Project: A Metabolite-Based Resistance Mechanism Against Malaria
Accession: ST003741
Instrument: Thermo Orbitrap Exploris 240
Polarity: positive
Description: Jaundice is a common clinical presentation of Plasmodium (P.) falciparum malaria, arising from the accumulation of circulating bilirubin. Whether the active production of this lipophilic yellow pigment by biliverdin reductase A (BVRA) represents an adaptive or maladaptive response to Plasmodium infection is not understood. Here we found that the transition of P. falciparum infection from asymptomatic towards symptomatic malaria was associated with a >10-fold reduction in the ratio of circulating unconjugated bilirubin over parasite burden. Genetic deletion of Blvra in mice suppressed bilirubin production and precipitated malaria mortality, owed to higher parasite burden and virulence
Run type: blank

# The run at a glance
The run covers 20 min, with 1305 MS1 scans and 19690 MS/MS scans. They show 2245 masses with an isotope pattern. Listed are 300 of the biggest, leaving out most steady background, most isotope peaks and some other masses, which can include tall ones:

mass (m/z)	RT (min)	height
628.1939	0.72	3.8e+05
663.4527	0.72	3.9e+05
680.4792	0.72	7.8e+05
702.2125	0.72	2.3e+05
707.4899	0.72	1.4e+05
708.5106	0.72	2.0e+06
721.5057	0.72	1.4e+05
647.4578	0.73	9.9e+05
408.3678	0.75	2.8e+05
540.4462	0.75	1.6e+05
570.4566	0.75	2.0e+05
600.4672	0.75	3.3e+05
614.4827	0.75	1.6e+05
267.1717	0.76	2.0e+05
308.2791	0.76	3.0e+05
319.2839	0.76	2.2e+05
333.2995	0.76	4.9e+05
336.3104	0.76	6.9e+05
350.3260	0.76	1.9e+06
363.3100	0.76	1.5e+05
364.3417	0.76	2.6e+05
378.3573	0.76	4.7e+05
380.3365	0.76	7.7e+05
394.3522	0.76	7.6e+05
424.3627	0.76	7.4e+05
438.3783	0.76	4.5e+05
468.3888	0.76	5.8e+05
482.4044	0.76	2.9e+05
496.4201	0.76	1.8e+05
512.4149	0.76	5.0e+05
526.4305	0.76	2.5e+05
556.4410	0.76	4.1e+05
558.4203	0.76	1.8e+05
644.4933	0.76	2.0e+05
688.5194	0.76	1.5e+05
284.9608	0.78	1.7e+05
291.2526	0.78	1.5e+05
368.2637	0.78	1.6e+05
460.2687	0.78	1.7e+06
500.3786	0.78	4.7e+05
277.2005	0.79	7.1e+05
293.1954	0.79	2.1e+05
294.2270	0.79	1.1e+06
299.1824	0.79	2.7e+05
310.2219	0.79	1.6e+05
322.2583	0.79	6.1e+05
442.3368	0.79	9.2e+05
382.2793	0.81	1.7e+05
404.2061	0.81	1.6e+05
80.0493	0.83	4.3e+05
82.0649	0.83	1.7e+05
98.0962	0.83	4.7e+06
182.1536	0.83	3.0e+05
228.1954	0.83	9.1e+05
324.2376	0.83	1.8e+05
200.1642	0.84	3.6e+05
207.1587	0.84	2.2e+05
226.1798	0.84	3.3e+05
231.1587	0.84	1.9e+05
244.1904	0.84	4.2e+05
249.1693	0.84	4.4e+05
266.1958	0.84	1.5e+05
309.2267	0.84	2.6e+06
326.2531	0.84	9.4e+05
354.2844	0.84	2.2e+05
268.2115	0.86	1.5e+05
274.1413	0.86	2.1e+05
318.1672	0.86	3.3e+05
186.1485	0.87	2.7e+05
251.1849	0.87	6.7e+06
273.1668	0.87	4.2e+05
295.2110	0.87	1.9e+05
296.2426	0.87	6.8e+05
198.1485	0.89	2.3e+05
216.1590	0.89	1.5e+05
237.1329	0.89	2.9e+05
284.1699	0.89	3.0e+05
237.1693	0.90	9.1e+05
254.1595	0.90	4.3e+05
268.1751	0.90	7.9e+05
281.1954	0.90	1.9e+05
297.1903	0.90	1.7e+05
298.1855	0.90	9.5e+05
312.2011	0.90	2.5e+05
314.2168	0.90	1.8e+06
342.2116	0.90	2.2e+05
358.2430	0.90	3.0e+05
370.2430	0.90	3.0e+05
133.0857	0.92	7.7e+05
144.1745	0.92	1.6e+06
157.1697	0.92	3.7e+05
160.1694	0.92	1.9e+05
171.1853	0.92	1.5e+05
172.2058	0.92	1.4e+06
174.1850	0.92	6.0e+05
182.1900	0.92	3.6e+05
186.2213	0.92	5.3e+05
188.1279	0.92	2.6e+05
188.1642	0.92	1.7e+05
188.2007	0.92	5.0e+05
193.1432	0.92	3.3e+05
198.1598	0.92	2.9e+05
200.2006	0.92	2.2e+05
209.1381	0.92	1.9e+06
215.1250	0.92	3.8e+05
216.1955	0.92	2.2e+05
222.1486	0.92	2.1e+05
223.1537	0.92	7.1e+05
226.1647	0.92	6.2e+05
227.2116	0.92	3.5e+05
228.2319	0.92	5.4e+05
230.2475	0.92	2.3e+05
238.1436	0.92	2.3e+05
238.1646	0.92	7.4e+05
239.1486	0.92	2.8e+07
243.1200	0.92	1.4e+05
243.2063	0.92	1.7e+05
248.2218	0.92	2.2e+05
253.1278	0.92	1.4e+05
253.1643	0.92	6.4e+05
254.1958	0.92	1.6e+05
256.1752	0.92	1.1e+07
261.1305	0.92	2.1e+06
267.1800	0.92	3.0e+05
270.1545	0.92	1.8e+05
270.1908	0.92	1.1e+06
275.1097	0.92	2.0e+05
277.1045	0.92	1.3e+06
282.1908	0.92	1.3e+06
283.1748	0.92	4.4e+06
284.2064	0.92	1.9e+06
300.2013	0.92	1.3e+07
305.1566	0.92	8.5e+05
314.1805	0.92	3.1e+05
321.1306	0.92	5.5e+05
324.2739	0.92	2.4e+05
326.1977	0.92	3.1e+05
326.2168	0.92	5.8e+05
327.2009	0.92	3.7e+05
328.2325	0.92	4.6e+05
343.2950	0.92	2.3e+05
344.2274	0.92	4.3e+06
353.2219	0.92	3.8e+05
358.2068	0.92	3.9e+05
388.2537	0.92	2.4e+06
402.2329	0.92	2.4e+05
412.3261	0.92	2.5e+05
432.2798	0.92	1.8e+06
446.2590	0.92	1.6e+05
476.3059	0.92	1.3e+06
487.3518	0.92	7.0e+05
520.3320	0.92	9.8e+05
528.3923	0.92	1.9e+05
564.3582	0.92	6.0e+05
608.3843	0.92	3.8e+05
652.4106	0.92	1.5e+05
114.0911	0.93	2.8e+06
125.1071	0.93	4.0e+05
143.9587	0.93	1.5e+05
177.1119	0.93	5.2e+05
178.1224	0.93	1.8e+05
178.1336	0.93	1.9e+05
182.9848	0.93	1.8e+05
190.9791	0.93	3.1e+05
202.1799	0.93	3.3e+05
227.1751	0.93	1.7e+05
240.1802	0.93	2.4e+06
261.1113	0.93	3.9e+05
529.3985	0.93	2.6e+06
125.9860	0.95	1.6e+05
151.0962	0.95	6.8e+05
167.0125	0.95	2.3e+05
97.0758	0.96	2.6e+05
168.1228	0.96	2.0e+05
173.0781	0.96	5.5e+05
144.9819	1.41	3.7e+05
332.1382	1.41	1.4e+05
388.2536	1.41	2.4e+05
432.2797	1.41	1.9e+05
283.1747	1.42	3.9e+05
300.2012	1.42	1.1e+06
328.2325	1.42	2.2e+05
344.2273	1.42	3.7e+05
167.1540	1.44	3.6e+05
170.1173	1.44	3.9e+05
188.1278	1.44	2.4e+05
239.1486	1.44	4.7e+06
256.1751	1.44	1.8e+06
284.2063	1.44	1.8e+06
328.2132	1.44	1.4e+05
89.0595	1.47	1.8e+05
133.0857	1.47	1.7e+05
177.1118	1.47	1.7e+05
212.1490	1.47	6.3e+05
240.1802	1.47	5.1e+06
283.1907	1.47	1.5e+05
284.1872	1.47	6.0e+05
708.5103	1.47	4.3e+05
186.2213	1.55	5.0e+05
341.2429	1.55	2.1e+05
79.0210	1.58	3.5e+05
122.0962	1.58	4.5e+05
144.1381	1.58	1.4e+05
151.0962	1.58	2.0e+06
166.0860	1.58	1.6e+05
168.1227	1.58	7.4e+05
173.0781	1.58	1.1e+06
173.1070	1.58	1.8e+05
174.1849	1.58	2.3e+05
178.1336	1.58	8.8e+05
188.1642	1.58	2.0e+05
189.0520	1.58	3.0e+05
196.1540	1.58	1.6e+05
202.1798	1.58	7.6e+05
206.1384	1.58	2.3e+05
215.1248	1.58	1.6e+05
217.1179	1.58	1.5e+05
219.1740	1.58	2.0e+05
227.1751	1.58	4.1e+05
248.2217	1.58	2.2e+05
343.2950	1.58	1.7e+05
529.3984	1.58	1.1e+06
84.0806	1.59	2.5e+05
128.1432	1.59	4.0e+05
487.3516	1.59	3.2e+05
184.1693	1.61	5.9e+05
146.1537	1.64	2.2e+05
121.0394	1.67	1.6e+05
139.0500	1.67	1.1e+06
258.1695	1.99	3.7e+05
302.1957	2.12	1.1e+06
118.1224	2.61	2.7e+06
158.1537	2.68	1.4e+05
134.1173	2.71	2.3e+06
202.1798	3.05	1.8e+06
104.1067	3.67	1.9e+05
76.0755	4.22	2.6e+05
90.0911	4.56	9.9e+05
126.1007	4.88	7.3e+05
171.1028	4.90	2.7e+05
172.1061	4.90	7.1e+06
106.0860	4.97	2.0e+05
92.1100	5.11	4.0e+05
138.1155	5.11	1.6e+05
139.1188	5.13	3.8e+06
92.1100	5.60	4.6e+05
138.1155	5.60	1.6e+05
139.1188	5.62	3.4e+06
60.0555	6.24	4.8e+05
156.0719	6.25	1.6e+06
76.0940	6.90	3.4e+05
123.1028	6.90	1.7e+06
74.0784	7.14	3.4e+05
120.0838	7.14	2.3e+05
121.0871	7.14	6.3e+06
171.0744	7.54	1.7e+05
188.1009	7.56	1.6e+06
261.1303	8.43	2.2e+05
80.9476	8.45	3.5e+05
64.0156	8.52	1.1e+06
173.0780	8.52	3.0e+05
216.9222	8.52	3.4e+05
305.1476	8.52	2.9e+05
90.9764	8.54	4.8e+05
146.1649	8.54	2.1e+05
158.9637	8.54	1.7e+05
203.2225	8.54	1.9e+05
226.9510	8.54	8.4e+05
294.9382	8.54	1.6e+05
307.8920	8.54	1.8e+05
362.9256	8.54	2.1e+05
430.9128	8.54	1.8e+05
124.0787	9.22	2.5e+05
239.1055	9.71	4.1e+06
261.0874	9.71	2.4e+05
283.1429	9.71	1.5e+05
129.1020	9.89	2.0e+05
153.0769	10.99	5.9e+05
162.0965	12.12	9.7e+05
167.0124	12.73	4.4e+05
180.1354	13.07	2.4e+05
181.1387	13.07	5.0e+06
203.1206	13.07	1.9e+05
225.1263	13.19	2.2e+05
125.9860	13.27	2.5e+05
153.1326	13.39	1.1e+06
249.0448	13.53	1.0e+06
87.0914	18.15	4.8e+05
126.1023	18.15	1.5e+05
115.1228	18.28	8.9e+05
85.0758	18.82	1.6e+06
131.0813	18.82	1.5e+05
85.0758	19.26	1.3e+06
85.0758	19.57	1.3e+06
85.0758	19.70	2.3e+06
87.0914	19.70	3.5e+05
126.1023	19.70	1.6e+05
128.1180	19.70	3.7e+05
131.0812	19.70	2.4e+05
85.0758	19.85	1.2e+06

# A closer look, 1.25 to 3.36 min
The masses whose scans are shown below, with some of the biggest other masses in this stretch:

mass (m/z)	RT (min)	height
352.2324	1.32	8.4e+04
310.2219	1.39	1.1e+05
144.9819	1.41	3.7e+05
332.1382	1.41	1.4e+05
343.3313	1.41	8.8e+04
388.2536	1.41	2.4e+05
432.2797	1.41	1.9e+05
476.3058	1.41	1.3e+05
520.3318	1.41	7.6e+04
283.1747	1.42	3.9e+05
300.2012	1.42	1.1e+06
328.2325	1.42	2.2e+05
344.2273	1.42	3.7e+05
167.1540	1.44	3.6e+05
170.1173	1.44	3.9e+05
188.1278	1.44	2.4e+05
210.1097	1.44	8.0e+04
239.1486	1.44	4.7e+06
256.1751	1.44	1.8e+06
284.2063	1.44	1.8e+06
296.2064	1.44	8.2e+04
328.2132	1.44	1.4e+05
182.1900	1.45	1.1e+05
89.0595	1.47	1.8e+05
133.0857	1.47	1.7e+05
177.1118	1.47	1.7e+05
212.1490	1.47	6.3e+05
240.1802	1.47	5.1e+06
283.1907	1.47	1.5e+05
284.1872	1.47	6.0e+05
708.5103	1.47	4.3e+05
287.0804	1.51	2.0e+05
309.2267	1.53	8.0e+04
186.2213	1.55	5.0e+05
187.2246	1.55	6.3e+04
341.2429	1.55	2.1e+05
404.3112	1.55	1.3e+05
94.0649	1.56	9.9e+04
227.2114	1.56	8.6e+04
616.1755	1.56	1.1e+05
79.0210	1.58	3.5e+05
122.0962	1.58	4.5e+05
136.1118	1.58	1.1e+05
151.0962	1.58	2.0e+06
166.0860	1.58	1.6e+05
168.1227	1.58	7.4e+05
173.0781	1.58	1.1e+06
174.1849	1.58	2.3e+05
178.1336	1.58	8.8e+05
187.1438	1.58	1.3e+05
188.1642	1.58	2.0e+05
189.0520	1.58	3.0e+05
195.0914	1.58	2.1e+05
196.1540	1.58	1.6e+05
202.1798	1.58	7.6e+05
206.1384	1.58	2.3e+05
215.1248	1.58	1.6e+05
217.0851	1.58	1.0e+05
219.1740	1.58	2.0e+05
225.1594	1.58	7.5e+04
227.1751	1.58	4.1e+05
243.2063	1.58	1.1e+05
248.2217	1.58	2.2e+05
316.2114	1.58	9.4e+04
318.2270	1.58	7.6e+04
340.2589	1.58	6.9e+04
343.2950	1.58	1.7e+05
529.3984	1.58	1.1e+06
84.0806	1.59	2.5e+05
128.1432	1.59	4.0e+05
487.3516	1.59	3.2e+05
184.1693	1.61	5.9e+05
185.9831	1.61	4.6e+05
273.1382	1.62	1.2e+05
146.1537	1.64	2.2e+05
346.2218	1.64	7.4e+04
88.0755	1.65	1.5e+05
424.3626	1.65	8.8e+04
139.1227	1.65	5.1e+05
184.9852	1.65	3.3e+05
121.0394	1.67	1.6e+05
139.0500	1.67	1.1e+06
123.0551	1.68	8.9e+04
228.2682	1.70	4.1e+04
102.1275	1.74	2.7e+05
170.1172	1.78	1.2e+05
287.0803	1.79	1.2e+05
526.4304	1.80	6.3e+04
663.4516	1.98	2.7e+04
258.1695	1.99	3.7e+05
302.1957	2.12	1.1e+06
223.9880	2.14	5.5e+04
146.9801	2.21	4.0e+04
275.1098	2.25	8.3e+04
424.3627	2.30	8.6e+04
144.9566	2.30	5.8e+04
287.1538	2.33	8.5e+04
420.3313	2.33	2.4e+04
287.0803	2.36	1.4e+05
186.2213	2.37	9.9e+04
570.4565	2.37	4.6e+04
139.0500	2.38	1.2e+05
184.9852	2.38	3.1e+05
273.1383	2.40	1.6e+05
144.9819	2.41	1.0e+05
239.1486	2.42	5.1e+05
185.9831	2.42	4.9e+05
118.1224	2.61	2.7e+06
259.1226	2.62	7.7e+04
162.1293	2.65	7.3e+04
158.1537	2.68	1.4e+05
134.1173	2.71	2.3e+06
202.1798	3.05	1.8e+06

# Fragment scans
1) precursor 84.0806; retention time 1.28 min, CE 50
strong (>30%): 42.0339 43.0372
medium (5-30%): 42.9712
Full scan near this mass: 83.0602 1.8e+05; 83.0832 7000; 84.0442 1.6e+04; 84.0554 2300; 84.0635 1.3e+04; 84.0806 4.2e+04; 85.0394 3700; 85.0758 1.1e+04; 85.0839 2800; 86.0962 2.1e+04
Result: The ion is C5H10N+. Possibly formed in the source.
Fragment ions:
  42.0339: C2H4N+ loss of C3H6

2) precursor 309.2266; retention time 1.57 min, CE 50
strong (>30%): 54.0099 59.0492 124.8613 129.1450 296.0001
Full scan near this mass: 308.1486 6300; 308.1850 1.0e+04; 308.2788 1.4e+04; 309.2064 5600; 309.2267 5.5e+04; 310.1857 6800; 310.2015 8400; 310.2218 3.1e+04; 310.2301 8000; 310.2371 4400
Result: C15H33O6+; most likely C15H32O6 as [M+H]+. No structure assigned. This scan alone may not settle the call.
Fragment ions:
  59.0492: C3H7O+
Ranked candidates for C15H32O6 [M+H]+:
  PPG (5), CC(O)COC(C)COC(C)COC(C)COC(C)CO: 34%
  none of these: 66%

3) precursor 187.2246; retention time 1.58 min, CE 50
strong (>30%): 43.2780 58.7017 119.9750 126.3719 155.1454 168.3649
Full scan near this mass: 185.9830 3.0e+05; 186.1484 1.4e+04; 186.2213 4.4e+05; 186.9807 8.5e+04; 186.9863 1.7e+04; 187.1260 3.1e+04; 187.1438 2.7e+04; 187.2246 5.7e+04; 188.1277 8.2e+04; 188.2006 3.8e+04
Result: Ion formula probably C12H28N+. The selected precursor is its M+1 isotope peak. The spectrum may be mixed.

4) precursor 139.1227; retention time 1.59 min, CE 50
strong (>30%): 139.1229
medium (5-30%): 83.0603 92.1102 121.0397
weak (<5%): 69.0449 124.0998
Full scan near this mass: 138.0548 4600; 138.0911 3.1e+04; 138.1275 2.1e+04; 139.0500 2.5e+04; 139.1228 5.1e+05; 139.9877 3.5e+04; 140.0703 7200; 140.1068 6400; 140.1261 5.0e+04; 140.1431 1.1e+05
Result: The ion is C8H15N2+.
Fragment ions:
  69.0449: C3H5N2+ loss of C5H10
  83.0603: C4H7N2+ loss of C4H8
  139.1229: C8H15N2+ precursor

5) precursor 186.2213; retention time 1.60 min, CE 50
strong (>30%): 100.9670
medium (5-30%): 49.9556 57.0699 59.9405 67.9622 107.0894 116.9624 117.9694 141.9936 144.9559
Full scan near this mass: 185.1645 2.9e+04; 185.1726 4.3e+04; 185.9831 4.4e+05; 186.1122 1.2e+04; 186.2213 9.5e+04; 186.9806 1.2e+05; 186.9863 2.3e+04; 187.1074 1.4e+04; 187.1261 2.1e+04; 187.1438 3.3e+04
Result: Ion formula probably C12H28N+. Much of the strong signal is not assigned to this ion. The spectrum may be mixed.

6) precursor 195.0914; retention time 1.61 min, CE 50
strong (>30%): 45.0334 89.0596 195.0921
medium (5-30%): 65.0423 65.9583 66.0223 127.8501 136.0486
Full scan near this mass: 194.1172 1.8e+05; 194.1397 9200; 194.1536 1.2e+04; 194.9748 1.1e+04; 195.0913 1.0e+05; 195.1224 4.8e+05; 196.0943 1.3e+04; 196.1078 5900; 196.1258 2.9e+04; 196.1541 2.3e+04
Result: No formula scored well. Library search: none. The spectrum may be mixed.

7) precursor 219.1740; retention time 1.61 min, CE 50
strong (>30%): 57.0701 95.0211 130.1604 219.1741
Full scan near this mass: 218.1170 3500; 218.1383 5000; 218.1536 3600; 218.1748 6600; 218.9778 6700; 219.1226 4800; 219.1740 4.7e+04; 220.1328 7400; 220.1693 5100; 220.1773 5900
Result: Ion formula probably C15H23O+.

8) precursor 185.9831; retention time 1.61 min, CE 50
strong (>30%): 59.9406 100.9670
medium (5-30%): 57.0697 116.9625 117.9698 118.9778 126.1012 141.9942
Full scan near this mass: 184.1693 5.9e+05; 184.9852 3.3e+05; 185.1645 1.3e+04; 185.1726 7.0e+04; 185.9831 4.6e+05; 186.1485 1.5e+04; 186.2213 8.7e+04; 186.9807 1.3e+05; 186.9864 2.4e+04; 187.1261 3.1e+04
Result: Reads as inorganic or metal-containing ion.

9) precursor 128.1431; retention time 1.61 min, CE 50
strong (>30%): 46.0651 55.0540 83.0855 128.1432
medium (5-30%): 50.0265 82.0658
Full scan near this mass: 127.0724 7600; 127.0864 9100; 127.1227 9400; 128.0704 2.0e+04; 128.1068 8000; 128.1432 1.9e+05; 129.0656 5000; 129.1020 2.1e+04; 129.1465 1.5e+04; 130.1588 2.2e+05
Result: The ion is C8H18N+.
Fragment ions:
  46.0651: C2H8N+ loss of C6H10
  55.0540: C4H7+ loss of C4H11N
  83.0855: C6H11+ loss of C2H7N
  128.1432: C8H18N+ precursor

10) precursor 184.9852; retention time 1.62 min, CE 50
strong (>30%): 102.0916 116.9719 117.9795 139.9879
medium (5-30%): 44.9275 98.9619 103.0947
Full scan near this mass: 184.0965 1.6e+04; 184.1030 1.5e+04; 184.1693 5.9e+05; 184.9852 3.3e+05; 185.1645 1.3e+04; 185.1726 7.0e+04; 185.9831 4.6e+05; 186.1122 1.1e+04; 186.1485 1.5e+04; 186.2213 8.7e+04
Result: Reads as inorganic or metal-containing ion.

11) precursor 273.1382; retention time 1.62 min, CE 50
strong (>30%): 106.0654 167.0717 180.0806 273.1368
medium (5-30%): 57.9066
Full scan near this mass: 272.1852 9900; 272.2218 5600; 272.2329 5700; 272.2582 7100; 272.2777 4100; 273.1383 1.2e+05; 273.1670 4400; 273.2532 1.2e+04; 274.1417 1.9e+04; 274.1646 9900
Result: C19H17N2+; most likely C19H16N2 as [M+H]+. No structure assigned.
Fragment ions:
  106.0654: C7H8N+
  180.0806: C13H10N+ loss of C6H7N
  273.1368: C19H17N2+ precursor

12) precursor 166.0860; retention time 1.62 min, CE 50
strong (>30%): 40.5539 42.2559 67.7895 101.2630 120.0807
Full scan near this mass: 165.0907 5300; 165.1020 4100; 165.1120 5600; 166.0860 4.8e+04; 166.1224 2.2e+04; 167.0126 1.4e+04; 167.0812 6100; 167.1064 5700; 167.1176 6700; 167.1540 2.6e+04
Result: The ion is C9H12NO2+. This ion alone may not settle the call. Much of the strong signal is not assigned to this ion.

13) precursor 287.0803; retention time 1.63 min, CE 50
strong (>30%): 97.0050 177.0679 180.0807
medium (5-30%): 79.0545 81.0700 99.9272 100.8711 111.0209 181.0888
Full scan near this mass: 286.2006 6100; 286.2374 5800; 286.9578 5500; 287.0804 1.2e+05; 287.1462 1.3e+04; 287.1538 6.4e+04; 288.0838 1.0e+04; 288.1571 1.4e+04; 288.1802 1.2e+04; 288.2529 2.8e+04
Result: Ion formula probably C9H21O6P2+.
Fragment ions:
  79.0545: C6H7+
  81.0700: C6H9+
  97.0050: CH6O3P+
  111.0209: C2H8O3P+
  177.0679: C7H14O3P+
Ranked candidates for C9H20O6P2 [M+H]+:
  CCC1(COP(C)(=O)OC)COP(C)(=O)OC1: 37%
  none of these: 63%

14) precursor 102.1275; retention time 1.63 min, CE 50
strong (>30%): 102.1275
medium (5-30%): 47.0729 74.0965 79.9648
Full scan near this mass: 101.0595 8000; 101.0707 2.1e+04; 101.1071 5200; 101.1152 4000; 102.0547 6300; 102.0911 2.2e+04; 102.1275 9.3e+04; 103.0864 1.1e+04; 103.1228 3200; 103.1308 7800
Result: C6H16N+; most likely C6H15N as [M+H]+. No structure assigned.

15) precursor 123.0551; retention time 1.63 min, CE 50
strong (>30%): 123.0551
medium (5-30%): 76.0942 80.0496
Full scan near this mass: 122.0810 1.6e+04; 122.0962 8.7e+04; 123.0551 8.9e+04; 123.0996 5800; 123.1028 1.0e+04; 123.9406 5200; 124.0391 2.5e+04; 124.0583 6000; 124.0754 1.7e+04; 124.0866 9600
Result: [M+H]+ of C6H6N2O; best candidate, uncertain: Nicotinamide, NC(=O)c1cccnc1. This scan alone may not settle the call.
Fragment ions:
  80.0496: C5H6N+ loss of HNCO
  123.0551: C6H7N2O+ precursor
Ranked candidates for C6H6N2O [M+H]+:
  Nicotinamide, NC(=O)c1cccnc1: 56%
  Isonicotinamide, NC(=O)c1ccncc1: 6%
  none of these: 38%

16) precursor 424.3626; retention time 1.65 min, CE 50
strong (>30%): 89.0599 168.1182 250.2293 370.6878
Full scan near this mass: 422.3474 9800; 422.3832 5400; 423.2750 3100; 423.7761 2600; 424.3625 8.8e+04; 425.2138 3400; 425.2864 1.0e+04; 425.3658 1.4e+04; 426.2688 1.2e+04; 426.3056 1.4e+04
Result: Ion formula probably C22H50NO6+. This scan alone may not settle the call. Much of the strong signal is not assigned to this ion.

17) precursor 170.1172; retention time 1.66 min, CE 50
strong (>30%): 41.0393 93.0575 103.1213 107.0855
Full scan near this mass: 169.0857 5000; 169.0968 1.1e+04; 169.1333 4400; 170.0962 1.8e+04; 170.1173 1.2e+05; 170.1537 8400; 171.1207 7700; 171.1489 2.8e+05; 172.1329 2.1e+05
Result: Ion formula probably C9H16NO2+.
Fragment ions:
  41.0393: C3H5+
  93.0575: C6H7N+•
  107.0855: C8H11+ loss of CH5NO2

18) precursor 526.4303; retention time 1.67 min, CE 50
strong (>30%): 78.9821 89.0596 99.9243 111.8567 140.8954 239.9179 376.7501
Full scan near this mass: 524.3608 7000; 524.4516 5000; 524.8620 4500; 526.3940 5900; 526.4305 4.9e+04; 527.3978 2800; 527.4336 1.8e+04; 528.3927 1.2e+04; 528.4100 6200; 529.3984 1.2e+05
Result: Ion formula probably C27H60NO8+. This scan alone may not settle the call. Much of the strong signal is not assigned to this ion.

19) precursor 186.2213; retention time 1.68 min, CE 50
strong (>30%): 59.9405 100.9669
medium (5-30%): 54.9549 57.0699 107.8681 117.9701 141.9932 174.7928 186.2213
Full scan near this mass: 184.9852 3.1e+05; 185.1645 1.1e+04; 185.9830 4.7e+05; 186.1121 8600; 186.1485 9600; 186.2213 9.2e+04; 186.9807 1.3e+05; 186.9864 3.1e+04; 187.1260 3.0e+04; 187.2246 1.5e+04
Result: Ion formula probably C12H28N+. This scan alone may not settle the call. Much of the strong signal is not assigned to this ion. The spectrum may be mixed.

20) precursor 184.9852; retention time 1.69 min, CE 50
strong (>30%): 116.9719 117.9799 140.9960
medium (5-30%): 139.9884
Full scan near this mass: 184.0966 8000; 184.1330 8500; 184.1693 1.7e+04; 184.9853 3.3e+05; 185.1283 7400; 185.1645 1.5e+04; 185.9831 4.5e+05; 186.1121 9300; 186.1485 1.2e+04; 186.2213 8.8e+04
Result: Reads as inorganic or metal-containing ion.

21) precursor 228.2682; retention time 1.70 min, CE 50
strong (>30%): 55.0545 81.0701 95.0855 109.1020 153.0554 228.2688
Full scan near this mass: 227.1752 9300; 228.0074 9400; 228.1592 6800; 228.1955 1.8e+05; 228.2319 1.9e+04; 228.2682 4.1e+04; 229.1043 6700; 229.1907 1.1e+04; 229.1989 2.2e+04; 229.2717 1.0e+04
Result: Ion formula probably C15H34N+. The spectrum may be mixed.

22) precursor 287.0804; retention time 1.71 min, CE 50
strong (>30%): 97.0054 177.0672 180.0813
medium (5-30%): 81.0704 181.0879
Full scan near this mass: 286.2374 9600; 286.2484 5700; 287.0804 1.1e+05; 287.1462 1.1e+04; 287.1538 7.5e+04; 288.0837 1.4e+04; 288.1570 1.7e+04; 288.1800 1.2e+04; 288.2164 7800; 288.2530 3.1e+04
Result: [M+H]+ of C9H20O6P2; best candidate, uncertain: CCC1(COP(C)(=O)OC)COP(C)(=O)OC1. This scan alone may not settle the call.
Fragment ions:
  81.0704: C6H9+
  97.0054: CH6O3P+
  177.0672: C7H14O3P+
Ranked candidates for C9H20O6P2 [M+H]+:
  CCC1(COP(C)(=O)OC)COP(C)(=O)OC1: 66%
  none of these: 34%

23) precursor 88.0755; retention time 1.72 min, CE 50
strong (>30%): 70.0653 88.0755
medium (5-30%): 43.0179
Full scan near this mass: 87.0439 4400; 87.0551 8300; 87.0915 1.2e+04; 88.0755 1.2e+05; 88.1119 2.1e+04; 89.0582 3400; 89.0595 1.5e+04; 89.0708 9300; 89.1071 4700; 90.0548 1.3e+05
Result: C4H10NO+; most likely C4H9NO as [M+H]+. No structure assigned.
Fragment ions:
  43.0179: C2H3O+ loss of C2H7N
  70.0653: C4H8N+ loss of H2O
  88.0755: C4H10NO+ precursor
Ranked candidates for C4H9NO [M+H]+:
  Dimethylacetamide, CC(=O)N(C)C: 24%
  3-aminobutan-2-one, CC(=O)C(C)N: 7%
  pyrrolidin-3-ol, OC1CCNC1: 4%
  2-(1-Aziridinyl)ethanol, OCCN1CC1: 3%
  none of these: 62%

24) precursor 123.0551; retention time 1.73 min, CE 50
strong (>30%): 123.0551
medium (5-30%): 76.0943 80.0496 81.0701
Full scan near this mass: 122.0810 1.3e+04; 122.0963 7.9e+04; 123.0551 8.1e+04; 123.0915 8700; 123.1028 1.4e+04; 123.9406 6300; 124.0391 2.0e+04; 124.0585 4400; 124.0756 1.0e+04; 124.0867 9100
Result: C6H7N2O+; most likely C6H6N2O as [M+H]+. No structure assigned.
Fragment ions:
  80.0496: C5H6N+ loss of HNCO
  123.0551: C6H7N2O+ precursor
Ranked candidates for C6H6N2O [M+H]+:
  Nicotinamide, NC(=O)c1cccnc1: 32%
  Isonicotinamide, NC(=O)c1ccncc1: 8%
  4H-pyrrolo[1,2-e][1,2,5]oxadiazine, C1=NOc2cccn2C1: 5%
  none of these: 55%

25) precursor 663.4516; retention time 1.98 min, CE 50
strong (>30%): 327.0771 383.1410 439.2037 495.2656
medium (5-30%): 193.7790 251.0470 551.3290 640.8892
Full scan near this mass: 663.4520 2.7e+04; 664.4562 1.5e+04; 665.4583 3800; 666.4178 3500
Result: Likely Tris(2,4-di-tert-butylphenyl)phosphate, CC(C)(C)c1ccc(OP(=O)(Oc2ccc(C(C)(C)C)cc2C(C)(C)C)Oc2ccc(C(C)(C)C)cc2C(C)(C)C)c(C(C)(C)C)c1 or a close isomer (C42H63O4P, [M+H]+).
Fragment ions:
  251.0470: C12H12O4P+
  327.0771: C18H16O4P+
  383.1410: C22H24O4P+
  439.2037: C26H32O4P+
  495.2656: C30H40O4P+
  551.3290: C34H48O4P+
Ranked candidates for C42H63O4P [M+H]+:
  Tris(2,4-di-tert-butylphenyl)phosphate, CC(C)(C)c1ccc(OP(=O)(Oc2ccc(C(C)(C)C)cc2C(C)(C)C)Oc2ccc(C(C)(C)C)cc2C(C)(C)C)c(C(C)(C)C)c1: 30%
  tris(3,5-ditert-butylphenyl) phosphate, CC(C)(C)c1cc(OP(=O)(Oc2cc(C(C)(C)C)cc(C(C)(C)C)c2)Oc2cc(C(C)(C)C)cc(C(C)(C)C)c2)cc(C(C)(C)C)c1: 5%
  tris[2-(2,4,4-trimethylpentan-2-yl)phenyl] phosphate, CC(C)(C)CC(C)(C)c1ccccc1OP(=O)(Oc1ccccc1C(C)(C)CC(C)(C)C)Oc1ccccc1C(C)(C)CC(C)(C)C: 5%
  none of these: 60%

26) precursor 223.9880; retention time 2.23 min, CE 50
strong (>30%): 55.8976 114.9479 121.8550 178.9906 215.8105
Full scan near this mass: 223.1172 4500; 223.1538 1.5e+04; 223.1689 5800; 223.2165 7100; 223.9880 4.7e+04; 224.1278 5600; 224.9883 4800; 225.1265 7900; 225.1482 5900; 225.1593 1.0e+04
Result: Reads as inorganic or metal-containing ion.

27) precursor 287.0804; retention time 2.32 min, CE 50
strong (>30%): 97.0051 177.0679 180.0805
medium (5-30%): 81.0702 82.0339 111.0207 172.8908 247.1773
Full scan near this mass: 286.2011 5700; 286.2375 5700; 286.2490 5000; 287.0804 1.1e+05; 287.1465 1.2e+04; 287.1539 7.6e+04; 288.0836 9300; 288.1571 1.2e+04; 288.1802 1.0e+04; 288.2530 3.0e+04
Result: C9H21O6P2+; most likely C9H20O6P2 as [M+H]+. No structure assigned.
Fragment ions:
  81.0702: C6H9+
  97.0051: CH6O3P+
  111.0207: C2H8O3P+
  177.0679: C7H14O3P+
Ranked candidates for C9H20O6P2 [M+H]+:
  CCC1(COP(C)(=O)OC)COP(C)(=O)OC1: 39%
  none of these: 61%

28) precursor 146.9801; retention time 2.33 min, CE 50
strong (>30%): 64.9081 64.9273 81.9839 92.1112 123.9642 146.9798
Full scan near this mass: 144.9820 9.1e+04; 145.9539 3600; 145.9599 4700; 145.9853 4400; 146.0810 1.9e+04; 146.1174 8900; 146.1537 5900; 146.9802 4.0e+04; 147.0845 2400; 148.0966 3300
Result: Reads as inorganic or metal-containing ion.

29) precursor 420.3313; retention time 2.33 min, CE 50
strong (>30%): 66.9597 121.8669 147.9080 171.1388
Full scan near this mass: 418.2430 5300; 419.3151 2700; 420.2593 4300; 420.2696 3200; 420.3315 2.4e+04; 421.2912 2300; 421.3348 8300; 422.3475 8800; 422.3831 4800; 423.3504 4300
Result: Ion formula probably C22H46NO6+. This scan alone may not settle the call. Much of the strong signal is not assigned to this ion.

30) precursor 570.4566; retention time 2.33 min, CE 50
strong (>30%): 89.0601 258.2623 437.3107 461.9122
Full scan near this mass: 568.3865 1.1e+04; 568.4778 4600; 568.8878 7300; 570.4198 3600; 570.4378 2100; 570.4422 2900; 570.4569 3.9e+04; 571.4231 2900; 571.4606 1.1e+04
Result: Ion formula probably C29H64NO9+. This scan alone may not settle the call. Much of the strong signal is not assigned to this ion.

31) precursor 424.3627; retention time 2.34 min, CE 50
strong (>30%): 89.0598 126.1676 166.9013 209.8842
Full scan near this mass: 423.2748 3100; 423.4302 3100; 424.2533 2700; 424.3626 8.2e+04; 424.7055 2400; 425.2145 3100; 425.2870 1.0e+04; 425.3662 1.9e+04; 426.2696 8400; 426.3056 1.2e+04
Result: Ion formula probably C22H50NO6+. This scan alone may not settle the call. Much of the strong signal is not assigned to this ion.

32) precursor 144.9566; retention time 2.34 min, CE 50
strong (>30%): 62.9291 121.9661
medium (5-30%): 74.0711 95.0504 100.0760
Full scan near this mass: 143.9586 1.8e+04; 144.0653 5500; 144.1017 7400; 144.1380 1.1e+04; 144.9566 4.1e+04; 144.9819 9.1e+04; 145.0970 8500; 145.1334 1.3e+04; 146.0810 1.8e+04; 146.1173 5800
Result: Reads as inorganic or metal-containing ion. This scan alone may not settle the call. The spectrum may be mixed.

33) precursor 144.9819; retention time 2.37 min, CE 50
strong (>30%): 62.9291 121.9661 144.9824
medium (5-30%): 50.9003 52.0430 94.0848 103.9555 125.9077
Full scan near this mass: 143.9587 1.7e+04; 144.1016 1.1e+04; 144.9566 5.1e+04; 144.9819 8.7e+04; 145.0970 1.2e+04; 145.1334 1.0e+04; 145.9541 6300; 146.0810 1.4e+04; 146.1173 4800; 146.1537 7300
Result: Reads as inorganic or metal-containing ion.

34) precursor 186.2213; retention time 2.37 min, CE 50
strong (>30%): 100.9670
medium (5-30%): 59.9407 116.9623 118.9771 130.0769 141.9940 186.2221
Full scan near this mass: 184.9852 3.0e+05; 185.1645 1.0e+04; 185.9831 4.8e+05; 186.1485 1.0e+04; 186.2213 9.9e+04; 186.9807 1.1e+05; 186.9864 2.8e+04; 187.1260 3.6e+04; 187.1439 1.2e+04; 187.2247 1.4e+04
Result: Ion formula probably C12H28N+. This scan alone may not settle the call. Much of the strong signal is not assigned to this ion. The spectrum may be mixed.

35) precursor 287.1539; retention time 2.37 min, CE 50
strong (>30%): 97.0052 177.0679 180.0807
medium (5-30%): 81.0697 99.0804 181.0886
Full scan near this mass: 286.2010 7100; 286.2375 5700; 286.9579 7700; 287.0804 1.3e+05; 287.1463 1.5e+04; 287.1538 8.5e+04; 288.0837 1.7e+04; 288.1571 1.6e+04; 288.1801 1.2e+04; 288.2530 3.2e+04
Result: Ion formula probably C20H19N2+. This scan alone may not settle the call. The spectrum may be mixed.
Fragment ions:
  81.0697: C6H9+
  180.0807: C13H10N+
  181.0886: C13H11N+•
Ranked candidates for C20H18N2 [M+H]+:
  N-(benzhydrylideneamino)-N-methylaniline, CN(N=C(c1ccccc1)c1ccccc1)c1ccccc1: 17%
  none of these: 83%

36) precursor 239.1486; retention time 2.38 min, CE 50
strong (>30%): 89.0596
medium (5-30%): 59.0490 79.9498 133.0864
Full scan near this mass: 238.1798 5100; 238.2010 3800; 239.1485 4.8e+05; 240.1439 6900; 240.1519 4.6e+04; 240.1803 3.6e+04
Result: C10H23O6+; most likely C10H22O6 as [M+H]+. No structure assigned.
Fragment ions:
  59.0490: C3H7O+
  89.0596: C4H9O2+
  133.0864: C6H13O3+
Ranked candidates for C10H22O6 [M+H]+:
  pentaethylene glycol, OCCOCCOCCOCCOCCO: 36%
  none of these: 64%

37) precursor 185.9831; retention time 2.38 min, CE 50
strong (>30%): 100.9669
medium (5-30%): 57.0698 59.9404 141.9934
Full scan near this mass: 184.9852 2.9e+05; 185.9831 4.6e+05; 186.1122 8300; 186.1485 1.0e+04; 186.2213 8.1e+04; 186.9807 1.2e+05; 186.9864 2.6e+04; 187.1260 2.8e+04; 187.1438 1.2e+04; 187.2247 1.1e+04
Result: Reads as inorganic or metal-containing ion.

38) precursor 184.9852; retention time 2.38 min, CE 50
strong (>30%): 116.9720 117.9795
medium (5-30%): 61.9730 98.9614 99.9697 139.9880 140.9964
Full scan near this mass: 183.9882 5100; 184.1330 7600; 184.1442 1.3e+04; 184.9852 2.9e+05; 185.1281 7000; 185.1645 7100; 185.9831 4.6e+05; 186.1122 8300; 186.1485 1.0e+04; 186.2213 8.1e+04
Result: Reads as inorganic or metal-containing ion.

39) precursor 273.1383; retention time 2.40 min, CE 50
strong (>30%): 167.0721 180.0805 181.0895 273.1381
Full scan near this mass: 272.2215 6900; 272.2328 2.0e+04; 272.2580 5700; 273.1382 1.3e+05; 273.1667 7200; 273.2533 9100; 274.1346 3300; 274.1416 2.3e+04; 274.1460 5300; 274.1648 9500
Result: Ion formula probably C19H17N2+.
Fragment ions:
  167.0721: C12H9N+•
  180.0805: C13H10N+ loss of C6H7N
  273.1381: C19H17N2+ precursor

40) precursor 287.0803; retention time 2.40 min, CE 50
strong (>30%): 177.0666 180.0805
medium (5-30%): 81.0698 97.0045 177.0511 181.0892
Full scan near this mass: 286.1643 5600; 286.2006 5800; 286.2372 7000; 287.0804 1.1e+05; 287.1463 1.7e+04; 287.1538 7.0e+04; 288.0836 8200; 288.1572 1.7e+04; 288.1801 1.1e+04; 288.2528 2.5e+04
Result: Ion formula probably C9H21O6P2+.

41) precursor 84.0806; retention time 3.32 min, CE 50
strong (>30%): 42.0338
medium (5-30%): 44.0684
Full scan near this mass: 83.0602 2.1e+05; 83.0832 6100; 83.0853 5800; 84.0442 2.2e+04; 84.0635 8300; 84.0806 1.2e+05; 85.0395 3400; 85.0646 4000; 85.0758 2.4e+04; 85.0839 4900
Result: The ion is C5H10N+. This scan alone may not settle the call.
Fragment ions:
  42.0338: C2H4N+ loss of C3H6

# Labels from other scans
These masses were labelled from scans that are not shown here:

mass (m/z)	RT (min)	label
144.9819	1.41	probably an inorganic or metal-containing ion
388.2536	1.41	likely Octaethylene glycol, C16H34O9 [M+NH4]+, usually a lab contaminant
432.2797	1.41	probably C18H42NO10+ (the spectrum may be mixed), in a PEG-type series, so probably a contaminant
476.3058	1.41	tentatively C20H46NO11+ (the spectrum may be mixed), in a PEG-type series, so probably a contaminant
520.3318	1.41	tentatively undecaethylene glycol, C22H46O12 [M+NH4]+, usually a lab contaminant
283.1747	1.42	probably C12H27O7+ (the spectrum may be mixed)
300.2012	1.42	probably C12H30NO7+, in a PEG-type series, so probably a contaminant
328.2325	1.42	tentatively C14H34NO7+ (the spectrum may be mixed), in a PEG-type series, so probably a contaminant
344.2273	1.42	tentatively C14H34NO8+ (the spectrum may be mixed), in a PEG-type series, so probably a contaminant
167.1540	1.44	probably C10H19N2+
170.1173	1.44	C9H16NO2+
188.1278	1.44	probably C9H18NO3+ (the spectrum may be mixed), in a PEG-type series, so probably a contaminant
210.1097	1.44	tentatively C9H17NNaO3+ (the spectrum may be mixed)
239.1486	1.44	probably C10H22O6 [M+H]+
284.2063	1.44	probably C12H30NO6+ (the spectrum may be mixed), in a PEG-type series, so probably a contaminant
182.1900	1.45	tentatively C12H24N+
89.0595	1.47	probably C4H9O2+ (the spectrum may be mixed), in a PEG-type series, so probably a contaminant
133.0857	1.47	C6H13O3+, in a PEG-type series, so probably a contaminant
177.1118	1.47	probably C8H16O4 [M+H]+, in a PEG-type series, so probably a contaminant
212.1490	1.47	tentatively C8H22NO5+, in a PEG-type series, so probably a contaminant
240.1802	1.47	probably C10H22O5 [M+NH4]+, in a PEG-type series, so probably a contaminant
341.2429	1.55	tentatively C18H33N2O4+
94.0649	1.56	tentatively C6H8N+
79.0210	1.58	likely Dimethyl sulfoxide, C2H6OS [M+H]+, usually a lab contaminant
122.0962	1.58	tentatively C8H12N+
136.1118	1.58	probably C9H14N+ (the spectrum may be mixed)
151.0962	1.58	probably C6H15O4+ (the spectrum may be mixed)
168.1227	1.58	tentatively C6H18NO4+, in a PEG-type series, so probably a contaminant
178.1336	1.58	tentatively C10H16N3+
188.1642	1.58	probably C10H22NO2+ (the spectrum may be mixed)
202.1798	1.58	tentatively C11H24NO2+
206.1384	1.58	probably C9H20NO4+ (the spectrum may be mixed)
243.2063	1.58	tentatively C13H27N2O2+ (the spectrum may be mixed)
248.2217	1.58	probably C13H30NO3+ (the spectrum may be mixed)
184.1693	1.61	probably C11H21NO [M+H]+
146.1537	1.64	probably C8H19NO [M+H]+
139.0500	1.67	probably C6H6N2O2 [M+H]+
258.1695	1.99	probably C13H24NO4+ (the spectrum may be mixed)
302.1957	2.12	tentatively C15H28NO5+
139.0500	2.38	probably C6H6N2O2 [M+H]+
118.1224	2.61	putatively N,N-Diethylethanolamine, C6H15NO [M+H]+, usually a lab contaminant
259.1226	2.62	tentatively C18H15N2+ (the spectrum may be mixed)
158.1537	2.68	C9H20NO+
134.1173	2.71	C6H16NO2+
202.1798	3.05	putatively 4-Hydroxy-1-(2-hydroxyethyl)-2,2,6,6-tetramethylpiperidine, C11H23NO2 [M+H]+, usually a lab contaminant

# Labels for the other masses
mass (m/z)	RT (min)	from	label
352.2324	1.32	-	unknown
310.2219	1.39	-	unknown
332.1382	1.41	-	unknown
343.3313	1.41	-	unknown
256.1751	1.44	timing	probably [M+NH4]+ of the molecule that gives 239.1486 (C10H22O6)
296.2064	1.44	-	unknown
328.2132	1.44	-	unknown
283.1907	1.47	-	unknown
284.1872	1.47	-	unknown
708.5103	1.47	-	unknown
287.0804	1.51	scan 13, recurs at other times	tentatively C9H21O6P2+ (perhaps background, or a peak's tail)
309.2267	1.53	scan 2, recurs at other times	probably C15H32O6 [M+H]+ (perhaps background, or a peak's tail)
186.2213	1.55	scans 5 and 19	tentatively C12H28N+ (the spectrum may be mixed)
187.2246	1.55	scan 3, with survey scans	probably an isotope peak of 186.2213
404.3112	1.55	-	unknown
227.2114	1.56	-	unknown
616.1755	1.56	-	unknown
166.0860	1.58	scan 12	probably C9H12NO2+ (the spectrum may be mixed)
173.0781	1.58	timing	probably [M+Na]+ of the molecule that gives 151.0962 (C6H14O4)
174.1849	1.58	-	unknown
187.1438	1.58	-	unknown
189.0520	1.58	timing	probably [M+K]+ of the molecule that gives 151.0962 (C6H14O4)
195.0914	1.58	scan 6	unknown
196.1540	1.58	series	probably a PEG-type polymer or detergent, in a series with steps of C2H4O
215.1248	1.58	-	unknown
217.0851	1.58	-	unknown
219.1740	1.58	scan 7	tentatively C15H23O+
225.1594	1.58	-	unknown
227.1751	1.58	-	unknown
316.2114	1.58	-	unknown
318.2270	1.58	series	probably a PEG-type polymer or detergent, in a series with steps of C2H4O
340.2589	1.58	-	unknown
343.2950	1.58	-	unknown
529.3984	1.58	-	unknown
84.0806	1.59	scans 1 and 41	C5H10N+
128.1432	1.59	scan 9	C8H18N+
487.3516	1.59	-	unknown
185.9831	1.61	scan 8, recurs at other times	probably an inorganic or metal-containing ion (perhaps background, or a peak's tail)
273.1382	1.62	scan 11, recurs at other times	probably C19H16N2 [M+H]+ (perhaps background, or a peak's tail)
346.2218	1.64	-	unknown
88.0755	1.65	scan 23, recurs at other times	probably C4H9NO [M+H]+ (perhaps background, or a peak's tail)
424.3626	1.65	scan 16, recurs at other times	tentatively C22H50NO6+ (the spectrum may be mixed) (perhaps background, or a peak's tail)
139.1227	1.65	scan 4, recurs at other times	C8H15N2+ (perhaps background, or a peak's tail)
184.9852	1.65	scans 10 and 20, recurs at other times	probably an inorganic or metal-containing ion (perhaps background, or a peak's tail)
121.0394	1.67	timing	probably [M+H-H2O]+ of the molecule that gives 139.0500 (C6H6N2O2)
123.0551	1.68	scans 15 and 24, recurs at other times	tentatively Nicotinamide, C6H6N2O [M+H]+ (perhaps background, or a peak's tail)
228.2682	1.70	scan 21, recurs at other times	tentatively C15H34N+ (the spectrum may be mixed) (perhaps background, or a peak's tail)
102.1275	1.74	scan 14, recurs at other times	probably C6H15N [M+H]+ (perhaps background, or a peak's tail)
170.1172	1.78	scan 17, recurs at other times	tentatively C9H16NO2+ (perhaps background, or a peak's tail)
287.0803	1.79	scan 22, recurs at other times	tentatively CCC1(COP(C)(=O)OC)COP(C)(=O)OC1, C9H20O6P2 [M+H]+, usually a lab contaminant (perhaps background, or a peak's tail)
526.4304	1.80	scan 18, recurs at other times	tentatively C27H60NO8+ (the spectrum may be mixed) (perhaps background, or a peak's tail)
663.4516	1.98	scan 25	likely Tris(2,4-di-tert-butylphenyl)phosphate or an isomer, C42H63O4P [M+H]+, usually a lab contaminant
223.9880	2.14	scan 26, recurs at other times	probably an inorganic or metal-containing ion (perhaps background, or a peak's tail)
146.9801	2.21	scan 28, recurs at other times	probably an inorganic or metal-containing ion (perhaps background, or a peak's tail)
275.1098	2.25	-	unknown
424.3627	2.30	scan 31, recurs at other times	tentatively C22H50NO6+ (the spectrum may be mixed) (perhaps background, or a peak's tail)
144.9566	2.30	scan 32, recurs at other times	probably an inorganic or metal-containing ion (perhaps background, or a peak's tail)
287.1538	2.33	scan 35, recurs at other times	tentatively C20H19N2+ (the spectrum may be mixed) (perhaps background, or a peak's tail)
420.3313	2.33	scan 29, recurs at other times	tentatively C22H46NO6+ (the spectrum may be mixed) (perhaps background, or a peak's tail)
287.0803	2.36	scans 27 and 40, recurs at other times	probably C9H20O6P2 [M+H]+ (perhaps background, or a peak's tail)
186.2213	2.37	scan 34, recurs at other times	tentatively C12H28N+ (the spectrum may be mixed) (perhaps background, or a peak's tail)
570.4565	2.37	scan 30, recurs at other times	tentatively C29H64NO9+ (the spectrum may be mixed) (perhaps background, or a peak's tail)
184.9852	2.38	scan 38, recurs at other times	probably an inorganic or metal-containing ion (perhaps background, or a peak's tail)
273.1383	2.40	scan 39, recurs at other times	tentatively C19H17N2+ (perhaps background, or a peak's tail)
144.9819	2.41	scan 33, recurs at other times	probably an inorganic or metal-containing ion (perhaps background, or a peak's tail)
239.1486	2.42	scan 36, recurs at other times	probably C10H22O6 [M+H]+ (perhaps background, or a peak's tail)
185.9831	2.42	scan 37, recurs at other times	probably an inorganic or metal-containing ion (perhaps background, or a peak's tail)
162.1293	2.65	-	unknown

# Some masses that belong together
- At 1.44 min, 2 masses probably come from one molecule, C10H22O6: 239.1486 [M+H]+ and 256.1751 [M+NH4]+.
- At 1.58 min, 3 masses probably come from one molecule, C6H14O4: 151.0962 [M+H]+, 173.0781 [M+Na]+ and 189.0520 [M+K]+.
- At 1.67 min, 2 masses probably come from one molecule, C6H6N2O2: 139.0500 [M+H]+ and 121.0394 [M+H-H2O]+.